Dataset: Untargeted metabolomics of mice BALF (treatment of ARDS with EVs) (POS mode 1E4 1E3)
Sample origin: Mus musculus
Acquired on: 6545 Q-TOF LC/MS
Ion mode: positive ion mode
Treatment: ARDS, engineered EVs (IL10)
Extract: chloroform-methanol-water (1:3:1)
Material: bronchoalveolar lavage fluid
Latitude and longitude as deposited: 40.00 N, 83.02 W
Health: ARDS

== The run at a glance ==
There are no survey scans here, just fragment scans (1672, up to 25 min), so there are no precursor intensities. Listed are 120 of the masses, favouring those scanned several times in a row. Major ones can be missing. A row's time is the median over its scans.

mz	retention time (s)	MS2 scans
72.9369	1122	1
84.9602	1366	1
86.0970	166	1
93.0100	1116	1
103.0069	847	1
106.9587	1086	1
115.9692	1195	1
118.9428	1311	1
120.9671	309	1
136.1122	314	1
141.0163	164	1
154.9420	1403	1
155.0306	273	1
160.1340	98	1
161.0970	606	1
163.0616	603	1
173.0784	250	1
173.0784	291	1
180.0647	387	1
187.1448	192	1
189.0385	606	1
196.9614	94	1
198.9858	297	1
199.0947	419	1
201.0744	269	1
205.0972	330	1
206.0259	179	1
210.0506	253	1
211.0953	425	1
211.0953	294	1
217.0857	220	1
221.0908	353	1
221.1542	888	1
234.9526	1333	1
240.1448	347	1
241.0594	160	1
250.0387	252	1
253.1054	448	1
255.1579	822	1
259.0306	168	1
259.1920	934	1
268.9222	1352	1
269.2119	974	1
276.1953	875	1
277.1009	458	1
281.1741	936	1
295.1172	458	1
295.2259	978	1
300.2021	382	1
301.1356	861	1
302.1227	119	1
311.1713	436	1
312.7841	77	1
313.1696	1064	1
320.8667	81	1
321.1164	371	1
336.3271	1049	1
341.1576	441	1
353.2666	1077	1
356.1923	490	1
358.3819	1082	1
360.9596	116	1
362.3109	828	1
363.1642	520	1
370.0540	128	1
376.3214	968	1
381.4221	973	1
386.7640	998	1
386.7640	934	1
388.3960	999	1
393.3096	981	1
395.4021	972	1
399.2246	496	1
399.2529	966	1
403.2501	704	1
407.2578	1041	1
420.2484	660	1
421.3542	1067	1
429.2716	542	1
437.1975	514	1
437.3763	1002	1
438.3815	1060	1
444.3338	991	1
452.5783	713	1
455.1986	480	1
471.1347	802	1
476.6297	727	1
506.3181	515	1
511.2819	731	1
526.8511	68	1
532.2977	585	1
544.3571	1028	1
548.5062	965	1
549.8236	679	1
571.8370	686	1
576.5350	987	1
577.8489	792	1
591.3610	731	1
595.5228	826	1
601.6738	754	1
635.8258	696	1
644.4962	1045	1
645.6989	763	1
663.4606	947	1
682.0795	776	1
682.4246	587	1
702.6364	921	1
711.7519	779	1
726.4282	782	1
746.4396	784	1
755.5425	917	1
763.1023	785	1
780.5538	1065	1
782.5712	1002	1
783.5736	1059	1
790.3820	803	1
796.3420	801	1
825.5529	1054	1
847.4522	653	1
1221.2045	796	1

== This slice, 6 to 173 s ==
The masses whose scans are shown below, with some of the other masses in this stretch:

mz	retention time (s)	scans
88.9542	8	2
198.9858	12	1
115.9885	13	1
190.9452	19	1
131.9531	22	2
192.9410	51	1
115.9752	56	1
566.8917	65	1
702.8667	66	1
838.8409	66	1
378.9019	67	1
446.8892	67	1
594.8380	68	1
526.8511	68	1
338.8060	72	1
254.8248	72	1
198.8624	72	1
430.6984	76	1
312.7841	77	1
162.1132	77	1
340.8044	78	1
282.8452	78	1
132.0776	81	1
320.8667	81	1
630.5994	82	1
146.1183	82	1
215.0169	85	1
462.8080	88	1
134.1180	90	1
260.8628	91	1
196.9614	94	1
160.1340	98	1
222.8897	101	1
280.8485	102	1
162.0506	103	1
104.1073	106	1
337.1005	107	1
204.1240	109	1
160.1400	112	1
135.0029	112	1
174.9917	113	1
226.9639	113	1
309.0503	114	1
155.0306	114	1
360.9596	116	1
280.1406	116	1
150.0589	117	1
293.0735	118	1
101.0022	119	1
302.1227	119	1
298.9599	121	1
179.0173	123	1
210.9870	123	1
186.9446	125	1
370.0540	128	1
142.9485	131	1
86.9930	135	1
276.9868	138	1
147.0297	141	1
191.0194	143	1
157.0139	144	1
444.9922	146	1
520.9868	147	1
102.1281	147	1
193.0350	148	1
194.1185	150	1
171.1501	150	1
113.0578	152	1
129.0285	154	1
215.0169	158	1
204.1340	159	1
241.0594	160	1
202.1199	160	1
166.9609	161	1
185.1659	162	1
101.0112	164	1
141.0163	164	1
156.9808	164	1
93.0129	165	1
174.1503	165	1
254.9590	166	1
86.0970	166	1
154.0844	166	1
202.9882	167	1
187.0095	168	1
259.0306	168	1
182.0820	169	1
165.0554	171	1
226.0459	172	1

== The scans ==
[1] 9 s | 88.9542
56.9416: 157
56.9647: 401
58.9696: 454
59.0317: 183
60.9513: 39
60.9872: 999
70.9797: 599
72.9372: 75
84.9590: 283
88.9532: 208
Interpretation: Reads as inorganic or metal-containing ion.

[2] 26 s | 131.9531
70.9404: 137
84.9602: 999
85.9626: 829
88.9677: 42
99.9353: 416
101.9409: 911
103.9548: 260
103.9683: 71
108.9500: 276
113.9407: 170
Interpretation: Reads as inorganic or metal-containing ion.

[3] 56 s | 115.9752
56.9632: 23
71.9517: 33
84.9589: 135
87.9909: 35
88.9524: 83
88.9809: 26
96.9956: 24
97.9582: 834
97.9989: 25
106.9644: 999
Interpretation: Reads as inorganic or metal-containing ion.

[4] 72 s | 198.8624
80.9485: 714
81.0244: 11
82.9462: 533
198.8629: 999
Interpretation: Reads as inorganic or metal-containing ion. This scan alone may not settle the call.

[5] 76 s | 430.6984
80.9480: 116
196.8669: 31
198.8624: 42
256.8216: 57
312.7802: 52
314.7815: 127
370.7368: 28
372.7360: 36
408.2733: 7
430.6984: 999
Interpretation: Reads as inorganic or metal-containing ion.

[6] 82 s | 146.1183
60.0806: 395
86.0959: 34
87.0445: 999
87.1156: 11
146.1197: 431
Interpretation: Tentatively Deoxycarnitine, C[N+](C)(C)CCCC(=O)O (C7H16NO2, [M]+).
Peak formulas, by exact mass: 60.0806: C3H10N+; 87.0445: C4H7O2+; 146.1197: precursor
Ranked candidates for C7H16NO2 [M]+: 0.67 Deoxycarnitine, C[N+](C)(C)CCCC(=O)O; 0.16 Acetylcholine, CC(=O)OCC[N+](C)(C)C; 0.17 none of these

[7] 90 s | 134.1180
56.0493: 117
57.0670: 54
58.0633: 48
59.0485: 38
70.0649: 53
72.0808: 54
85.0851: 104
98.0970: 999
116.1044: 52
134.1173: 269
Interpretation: Likely Diisopropanolamine, CC(O)CNCC(C)O (C6H15NO2, [M+H]+). Class: Organooxygen compounds.
Peak formulas, by exact mass: 56.0493: C3H6N+; 70.0649: C4H8N+; 72.0808: C4H10N+; 98.0970: C6H12N+; 134.1173: precursor
Ranked candidates for C6H15NO2 [M+H]+: 0.87 Diisopropanolamine, CC(O)CNCC(C)O; 0.13 none of these

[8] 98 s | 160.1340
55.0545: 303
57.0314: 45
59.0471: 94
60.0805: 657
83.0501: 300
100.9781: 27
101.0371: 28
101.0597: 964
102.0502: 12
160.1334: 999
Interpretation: The ion is C8H18NO2+.
Peak formulas, by exact mass: 55.0545: C4H7+; 60.0805: C3H10N+; 83.0501: C5H7O+; 101.0597: C5H9O2+; 160.1334: precursor

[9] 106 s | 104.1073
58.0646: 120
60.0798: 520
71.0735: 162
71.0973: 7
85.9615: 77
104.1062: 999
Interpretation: The ion is C5H14NO+. Class: Organonitrogen compounds.
Peak formulas, by exact mass: 58.0646: C3H8N+; 60.0798: C3H10N+; 104.1062: precursor

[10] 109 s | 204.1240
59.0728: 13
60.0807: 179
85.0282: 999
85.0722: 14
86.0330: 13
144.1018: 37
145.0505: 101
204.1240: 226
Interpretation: The ion is C9H18NO4+. Class: Carboxylic acids and derivatives.
Peak formulas, by exact mass: 60.0807: C3H10N+; 85.0282: C4H5O2+; 145.0505: C6H9O4+; 204.1240: precursor

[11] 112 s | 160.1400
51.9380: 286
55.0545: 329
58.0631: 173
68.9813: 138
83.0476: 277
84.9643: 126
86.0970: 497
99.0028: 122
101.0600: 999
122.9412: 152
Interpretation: No confident formula. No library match.

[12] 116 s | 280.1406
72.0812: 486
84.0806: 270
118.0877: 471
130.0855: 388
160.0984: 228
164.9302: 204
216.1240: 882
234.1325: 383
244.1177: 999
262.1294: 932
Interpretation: Ion C11H22NO7+, likely [M+H]+ of C11H21NO7; structure open. Class: Carboxylic acids and derivatives.
Peak formulas, by exact mass: 72.0812: C4H10N+; 84.0806: C5H10N+; 118.0877: C5H12NO2+; 130.0855: C6H12NO2+; 160.0984: C7H14NO3+; 216.1240: C10H18NO4+; 234.1325: C10H20NO5+; 244.1177: C11H18NO5+; 262.1294: C11H20NO6+
Ranked candidates for C11H21NO7 [M+H]+: 0.15 N-(1-Deoxy-1-fructosyl)valine, CC(C)C(NCC1(O)OC(CO)C(O)C1O)C(=O)O; 0.08 CC(C)C(NCC(=O)C(O)C(O)C(O)CO)C(=O)O; 0.07 N-(1-deoxy-fructopyranos-1-yl)-valine betaine, CC(C)C(NCC1(O)OCC(O)C(O)C1O)C(=O)O; 0.70 none of these

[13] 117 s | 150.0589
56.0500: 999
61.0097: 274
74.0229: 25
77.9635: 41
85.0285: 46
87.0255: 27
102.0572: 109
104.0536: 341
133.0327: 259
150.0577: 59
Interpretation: C5H11NO2S, seen as [M+H]+. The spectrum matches Methionine, CSCCC(N)C(=O)O (MSI level 2). Belongs to Organic acids and derivatives > Carboxylic acids and derivatives.
Peak formulas, by exact mass: 56.0500: C3H6N+; 61.0097: C2H5S+; 74.0229: C2H4NO2+; 85.0285: C4H5O2+; 87.0255: C4H7S+; 104.0536: C4H10NS+; 133.0327: C5H9O2S+; 150.0577: precursor

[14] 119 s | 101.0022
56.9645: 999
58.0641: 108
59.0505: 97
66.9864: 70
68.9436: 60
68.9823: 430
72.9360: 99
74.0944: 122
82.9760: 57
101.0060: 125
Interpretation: Reads as inorganic or metal-containing ion.

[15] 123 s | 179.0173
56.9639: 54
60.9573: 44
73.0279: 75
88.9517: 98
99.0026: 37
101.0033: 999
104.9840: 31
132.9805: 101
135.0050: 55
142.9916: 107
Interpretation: Tentatively Dimethyl sulfoxide, C[S+](C)[O-] (C2H6OS, [2M+Na]+). Another ion of the same compound would help confirm this.
Peak formulas, by exact mass: 73.0279: C3H5O2+; 101.0033: C2H6NaOS+

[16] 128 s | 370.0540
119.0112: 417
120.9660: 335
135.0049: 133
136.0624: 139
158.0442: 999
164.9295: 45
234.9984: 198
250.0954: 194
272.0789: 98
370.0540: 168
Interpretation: [M+Na]+, C10H14N5O7P, Nc1ncnc2c1ncn2C1OC(COP(=O)(O)O)C(O)C1O, adenosine 5'-monophosphate [level 2]. Compound class: Nucleosides, nucleotides, and analogues > Purine nucleotides.
Peak formulas, by exact mass: 136.0624: C5H6N5+ protonated adenine; 370.0540: precursor

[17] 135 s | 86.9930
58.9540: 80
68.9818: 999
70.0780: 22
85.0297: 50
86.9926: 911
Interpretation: Reads as inorganic or metal-containing ion. This scan alone may not settle the call.

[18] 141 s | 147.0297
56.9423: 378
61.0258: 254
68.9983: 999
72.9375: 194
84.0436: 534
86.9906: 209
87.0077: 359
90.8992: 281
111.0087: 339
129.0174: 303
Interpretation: The ion is C5H7O5+. This scan alone may not settle the call. Some main peaks are unassigned, so the spectrum may be mixed.

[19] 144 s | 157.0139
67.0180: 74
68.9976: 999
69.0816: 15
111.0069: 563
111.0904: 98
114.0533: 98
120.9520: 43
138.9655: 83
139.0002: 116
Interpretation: Ion C6H5O5+, likely [M+H]+ of C6H4O5; structure open.
Peak formulas, by exact mass: 67.0180: C4H3O+; 68.9976: C3HO2+; 111.0069: C5H3O3+
Ranked candidates for C6H4O5 [M+H]+: 0.09 4-hydroxy-6-oxopyran-2-carboxylic acid, O=C(O)c1cc(O)cc(=O)o1; 0.09 2-hydroxy-6-oxopyran-4-carboxylic acid, O=C(O)c1cc(O)oc(=O)c1; 0.06 4-hydroxy-6-oxopyran-3-carboxylic acid, O=C(O)c1coc(=O)cc1O; 0.76 none of these

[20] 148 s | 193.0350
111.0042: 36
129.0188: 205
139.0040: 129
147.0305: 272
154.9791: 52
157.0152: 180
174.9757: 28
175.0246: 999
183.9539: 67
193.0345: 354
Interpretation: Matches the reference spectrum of Citric acid. Formula C6H8O7, ion [M+H]+, structure O=C(O)CC(O)(CC(=O)O)C(=O)O. Isomers are not excluded. Class: Organic acids and derivatives / Carboxylic acids and derivatives.
Peak formulas, by exact mass: 129.0188: C5H5O4+; 175.0246: C6H7O6+; 193.0345: precursor

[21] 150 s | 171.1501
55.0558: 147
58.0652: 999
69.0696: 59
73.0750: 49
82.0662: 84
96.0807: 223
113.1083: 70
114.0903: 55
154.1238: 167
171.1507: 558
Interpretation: Ion C9H19N2O+, likely [M+H]+ of C9H18N2O; structure open.
Peak formulas, by exact mass: 58.0652: C3H8N+; 69.0696: C5H9+; 82.0662: C5H8N+; 96.0807: C6H10N+; 113.1083: C6H13N2+; 154.1238: C9H16NO+; 171.1507: precursor
Ranked candidates for C9H18N2O [M+H]+: 0.38 CC1(C)CC(=NO)CC(C)(C)N1; 0.62 none of these

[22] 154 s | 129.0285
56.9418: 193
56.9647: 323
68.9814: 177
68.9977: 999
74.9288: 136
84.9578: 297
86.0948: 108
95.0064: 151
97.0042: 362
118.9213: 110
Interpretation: Reads as inorganic or metal-containing ion. This scan alone may not settle the call.

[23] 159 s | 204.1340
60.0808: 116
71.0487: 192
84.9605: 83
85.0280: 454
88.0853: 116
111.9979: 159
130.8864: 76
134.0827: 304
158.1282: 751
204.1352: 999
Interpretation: Best ion formula, uncertain: C8H18N3O3+. This spectrum alone may not be enough to confirm it.
Peak formulas, by exact mass: 60.0808: C3H10N+; 71.0487: C4H7O+; 85.0280: C4H5O2+; 134.0827: C5H12NO3+; 158.1282: C7H16N3O+; 204.1352: precursor
Ranked candidates for C8H17N3O3 [M+H]+: 0.14 CN=C(NC)NCCCC(O)C(=O)O (in silico); 0.86 none of these

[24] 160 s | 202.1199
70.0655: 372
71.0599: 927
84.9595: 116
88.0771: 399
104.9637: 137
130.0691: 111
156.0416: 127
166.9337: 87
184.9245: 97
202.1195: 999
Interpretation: Ion C8H16N3O3+, likely [M+H]+ of C8H15N3O3; structure open.
Peak formulas, by exact mass: 70.0655: C4H8N+; 71.0599: C3H7N2+; 88.0771: C4H10NO+; 202.1195: precursor
Ranked candidates for C8H15N3O3 [M+H]+: 0.44 2-Oxo-5-(3,3-dimethylguanidine-1-yl)pentanoic acid, CN(C)C(N)=NCCCC(=O)C(=O)O; 0.56 none of these

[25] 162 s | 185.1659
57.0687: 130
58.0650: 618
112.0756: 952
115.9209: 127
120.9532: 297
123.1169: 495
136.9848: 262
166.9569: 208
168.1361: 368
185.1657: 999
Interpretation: The ion is C10H21N2O+.
Peak formulas, by exact mass: 58.0650: C3H8N+; 112.0756: C6H10NO+; 123.1169: C9H15+; 185.1657: precursor

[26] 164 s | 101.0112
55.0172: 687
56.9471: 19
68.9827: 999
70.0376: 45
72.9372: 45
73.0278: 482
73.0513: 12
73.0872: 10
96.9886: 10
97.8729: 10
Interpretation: Reads as inorganic or metal-containing ion. This scan alone may not settle the call.

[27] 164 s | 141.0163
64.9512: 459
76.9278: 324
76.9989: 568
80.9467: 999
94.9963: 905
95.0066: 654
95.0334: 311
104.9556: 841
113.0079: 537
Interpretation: Best ion formula, uncertain: C4H6NaO4+. This scan alone may not settle the call. Some main peaks are unassigned, so the spectrum may be mixed.

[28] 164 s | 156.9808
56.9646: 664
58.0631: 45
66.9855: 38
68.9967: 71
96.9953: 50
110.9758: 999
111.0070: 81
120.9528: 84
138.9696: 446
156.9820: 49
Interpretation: Reads as inorganic or metal-containing ion.

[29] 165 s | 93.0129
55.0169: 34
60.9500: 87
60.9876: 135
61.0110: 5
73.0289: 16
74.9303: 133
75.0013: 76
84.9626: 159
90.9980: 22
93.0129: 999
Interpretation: Reads as inorganic or metal-containing ion. This scan alone may not settle the call.

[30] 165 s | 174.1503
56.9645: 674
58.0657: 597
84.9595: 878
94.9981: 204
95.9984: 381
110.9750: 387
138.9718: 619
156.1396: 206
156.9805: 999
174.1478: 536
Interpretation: Best ion formula, uncertain: C9H20NO2+. Some main peaks are unassigned, so the spectrum may be mixed.

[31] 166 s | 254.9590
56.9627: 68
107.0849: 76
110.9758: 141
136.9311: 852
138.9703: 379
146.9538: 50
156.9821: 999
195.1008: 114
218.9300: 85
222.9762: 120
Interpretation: Reads as inorganic or metal-containing ion.

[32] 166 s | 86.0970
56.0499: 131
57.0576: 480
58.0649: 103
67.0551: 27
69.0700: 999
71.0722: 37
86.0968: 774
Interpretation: Ion C5H12N+, likely [M+H]+ of C5H11N; structure open.
Peak formulas, by exact mass: 56.0499: C3H6N+; 58.0649: C3H8N+; 69.0700: C5H9+; 86.0968: precursor

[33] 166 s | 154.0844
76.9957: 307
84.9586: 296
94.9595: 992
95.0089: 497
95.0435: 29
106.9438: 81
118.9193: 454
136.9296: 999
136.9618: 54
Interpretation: The ion is C6H13NNaO2+. Another ion of the same compound would help confirm this. Some main peaks are unassigned, so the spectrum may be mixed.

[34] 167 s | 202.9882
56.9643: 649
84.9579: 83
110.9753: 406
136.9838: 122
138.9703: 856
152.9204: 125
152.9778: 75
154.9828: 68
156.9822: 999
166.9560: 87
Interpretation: Reads as inorganic or metal-containing ion.

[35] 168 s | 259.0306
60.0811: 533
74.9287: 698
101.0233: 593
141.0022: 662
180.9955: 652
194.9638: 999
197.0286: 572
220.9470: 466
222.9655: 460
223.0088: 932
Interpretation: Neutral losses: 2 H2O to 223.0088. No confident formula. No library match.

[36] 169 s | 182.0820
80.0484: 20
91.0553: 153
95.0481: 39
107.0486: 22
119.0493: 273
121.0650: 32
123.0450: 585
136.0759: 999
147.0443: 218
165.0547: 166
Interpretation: The ion is C9H12NO3+. Class: Carboxylic acids and derivatives.
Peak formulas, by exact mass: 91.0553: C7H7+; 119.0493: C8H7O+; 123.0450: C7H7O2+; 136.0759: C8H10NO+; 147.0443: C9H7O2+; 165.0547: C9H9O3+

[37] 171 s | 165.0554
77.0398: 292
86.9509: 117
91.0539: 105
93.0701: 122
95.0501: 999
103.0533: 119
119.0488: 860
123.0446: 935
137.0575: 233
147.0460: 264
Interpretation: The ion is C9H9O3+.
Peak formulas, by exact mass: 77.0398: C6H5+; 91.0539: C7H7+; 93.0701: C7H9+; 95.0501: C6H7O+; 103.0533: C8H7+; 119.0488: C8H7O+; 123.0446: C7H7O2+

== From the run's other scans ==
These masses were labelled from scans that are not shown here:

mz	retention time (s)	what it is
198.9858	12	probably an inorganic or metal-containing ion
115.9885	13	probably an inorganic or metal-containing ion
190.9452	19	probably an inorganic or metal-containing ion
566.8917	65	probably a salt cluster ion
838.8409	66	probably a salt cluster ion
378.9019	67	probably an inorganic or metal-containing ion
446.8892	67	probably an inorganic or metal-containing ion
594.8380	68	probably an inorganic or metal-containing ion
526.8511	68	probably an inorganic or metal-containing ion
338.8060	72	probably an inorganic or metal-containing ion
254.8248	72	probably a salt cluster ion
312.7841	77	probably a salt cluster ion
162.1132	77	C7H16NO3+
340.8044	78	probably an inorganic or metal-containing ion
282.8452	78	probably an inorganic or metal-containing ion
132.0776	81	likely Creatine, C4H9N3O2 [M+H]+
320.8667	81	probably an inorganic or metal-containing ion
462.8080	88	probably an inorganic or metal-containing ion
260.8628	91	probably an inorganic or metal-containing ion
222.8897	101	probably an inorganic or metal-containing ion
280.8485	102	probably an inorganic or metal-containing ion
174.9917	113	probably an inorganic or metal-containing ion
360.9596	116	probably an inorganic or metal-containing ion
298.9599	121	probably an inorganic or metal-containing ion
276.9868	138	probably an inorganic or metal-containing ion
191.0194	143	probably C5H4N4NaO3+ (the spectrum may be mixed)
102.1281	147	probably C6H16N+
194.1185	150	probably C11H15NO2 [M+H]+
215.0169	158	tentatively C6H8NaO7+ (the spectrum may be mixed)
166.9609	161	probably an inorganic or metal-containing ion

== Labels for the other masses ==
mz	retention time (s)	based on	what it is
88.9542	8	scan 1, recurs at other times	probably an inorganic or metal-containing ion (perhaps background, or a peak's tail)
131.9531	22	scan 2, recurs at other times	probably an inorganic or metal-containing ion (perhaps background, or a peak's tail)
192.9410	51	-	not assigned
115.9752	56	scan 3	probably an inorganic or metal-containing ion
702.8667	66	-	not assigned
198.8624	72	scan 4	probably an inorganic or metal-containing ion
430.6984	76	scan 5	probably an inorganic or metal-containing ion
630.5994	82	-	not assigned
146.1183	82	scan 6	tentatively Deoxycarnitine, C7H16NO2 [M]+
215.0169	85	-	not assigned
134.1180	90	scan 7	likely Diisopropanolamine, C6H15NO2 [M+H]+, usually a lab contaminant
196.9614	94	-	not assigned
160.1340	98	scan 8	C8H18NO2+
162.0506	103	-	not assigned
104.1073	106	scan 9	C5H14NO+
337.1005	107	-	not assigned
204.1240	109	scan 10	C9H18NO4+
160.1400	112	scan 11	not assigned
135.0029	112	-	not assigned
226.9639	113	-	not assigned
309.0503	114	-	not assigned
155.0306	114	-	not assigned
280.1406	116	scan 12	probably C11H21NO7 [M+H]+
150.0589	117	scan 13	putatively Methionine, C5H11NO2S [M+H]+
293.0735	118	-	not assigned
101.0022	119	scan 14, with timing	probably [M+Na]+ of the molecule that gives 179.0173 (tentatively Dimethyl sulfoxide), usually a lab contaminant
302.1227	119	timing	probably [M+Na]+ of the molecule that gives 280.1406 (C11H21NO7)
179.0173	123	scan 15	tentatively Dimethyl sulfoxide, C2H6OS [2M+Na]+, usually a lab contaminant
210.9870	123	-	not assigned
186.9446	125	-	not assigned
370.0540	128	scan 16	putatively adenosine 5'-monophosphate, C10H14N5O7P [M+Na]+
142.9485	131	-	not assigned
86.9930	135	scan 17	probably an inorganic or metal-containing ion
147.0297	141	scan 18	probably C5H7O5+ (the spectrum may be mixed)
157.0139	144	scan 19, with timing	probably [M+H-2H2O]+ of the molecule that gives 193.0350 (putatively Citric acid)
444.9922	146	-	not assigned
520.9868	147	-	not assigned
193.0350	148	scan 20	putatively Citric acid, C6H8O7 [M+H]+
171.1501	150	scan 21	probably C9H18N2O [M+H]+
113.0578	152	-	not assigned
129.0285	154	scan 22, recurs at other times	probably an inorganic or metal-containing ion (perhaps background, or a peak's tail)
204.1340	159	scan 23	tentatively C8H18N3O3+
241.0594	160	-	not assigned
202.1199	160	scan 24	probably C8H15N3O3 [M+H]+
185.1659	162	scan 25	C10H21N2O+
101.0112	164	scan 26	probably an inorganic or metal-containing ion
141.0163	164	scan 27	tentatively C4H6NaO4+ (the spectrum may be mixed)
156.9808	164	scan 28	probably an inorganic or metal-containing ion
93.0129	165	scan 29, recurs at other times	probably an inorganic or metal-containing ion (perhaps background, or a peak's tail)
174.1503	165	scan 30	tentatively C9H20NO2+ (the spectrum may be mixed)
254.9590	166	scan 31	probably an inorganic or metal-containing ion
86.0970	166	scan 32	probably C5H11N [M+H]+
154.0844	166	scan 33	probably C6H13NNaO2+ (the spectrum may be mixed)
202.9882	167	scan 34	probably an inorganic or metal-containing ion
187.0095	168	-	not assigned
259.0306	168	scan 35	not assigned
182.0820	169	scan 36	C9H12NO3+
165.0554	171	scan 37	C9H9O3+
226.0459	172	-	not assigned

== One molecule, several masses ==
- At 116 s, 2 masses probably come from one molecule, C11H21NO7: 280.1406 [M+H]+ and 302.1227 [M+Na]+.
- At 123 s, 2 masses probably come from one molecule, tentatively Dimethyl sulfoxide (C2H6OS), usually a lab contaminant: 179.0173 [2M+Na]+ and 101.0022 [M+Na]+.
- At 148 s, 2 masses probably come from one molecule, putatively Citric acid (C6H8O7): 193.0350 [M+H]+ and 157.0139 [M+H-2H2O]+.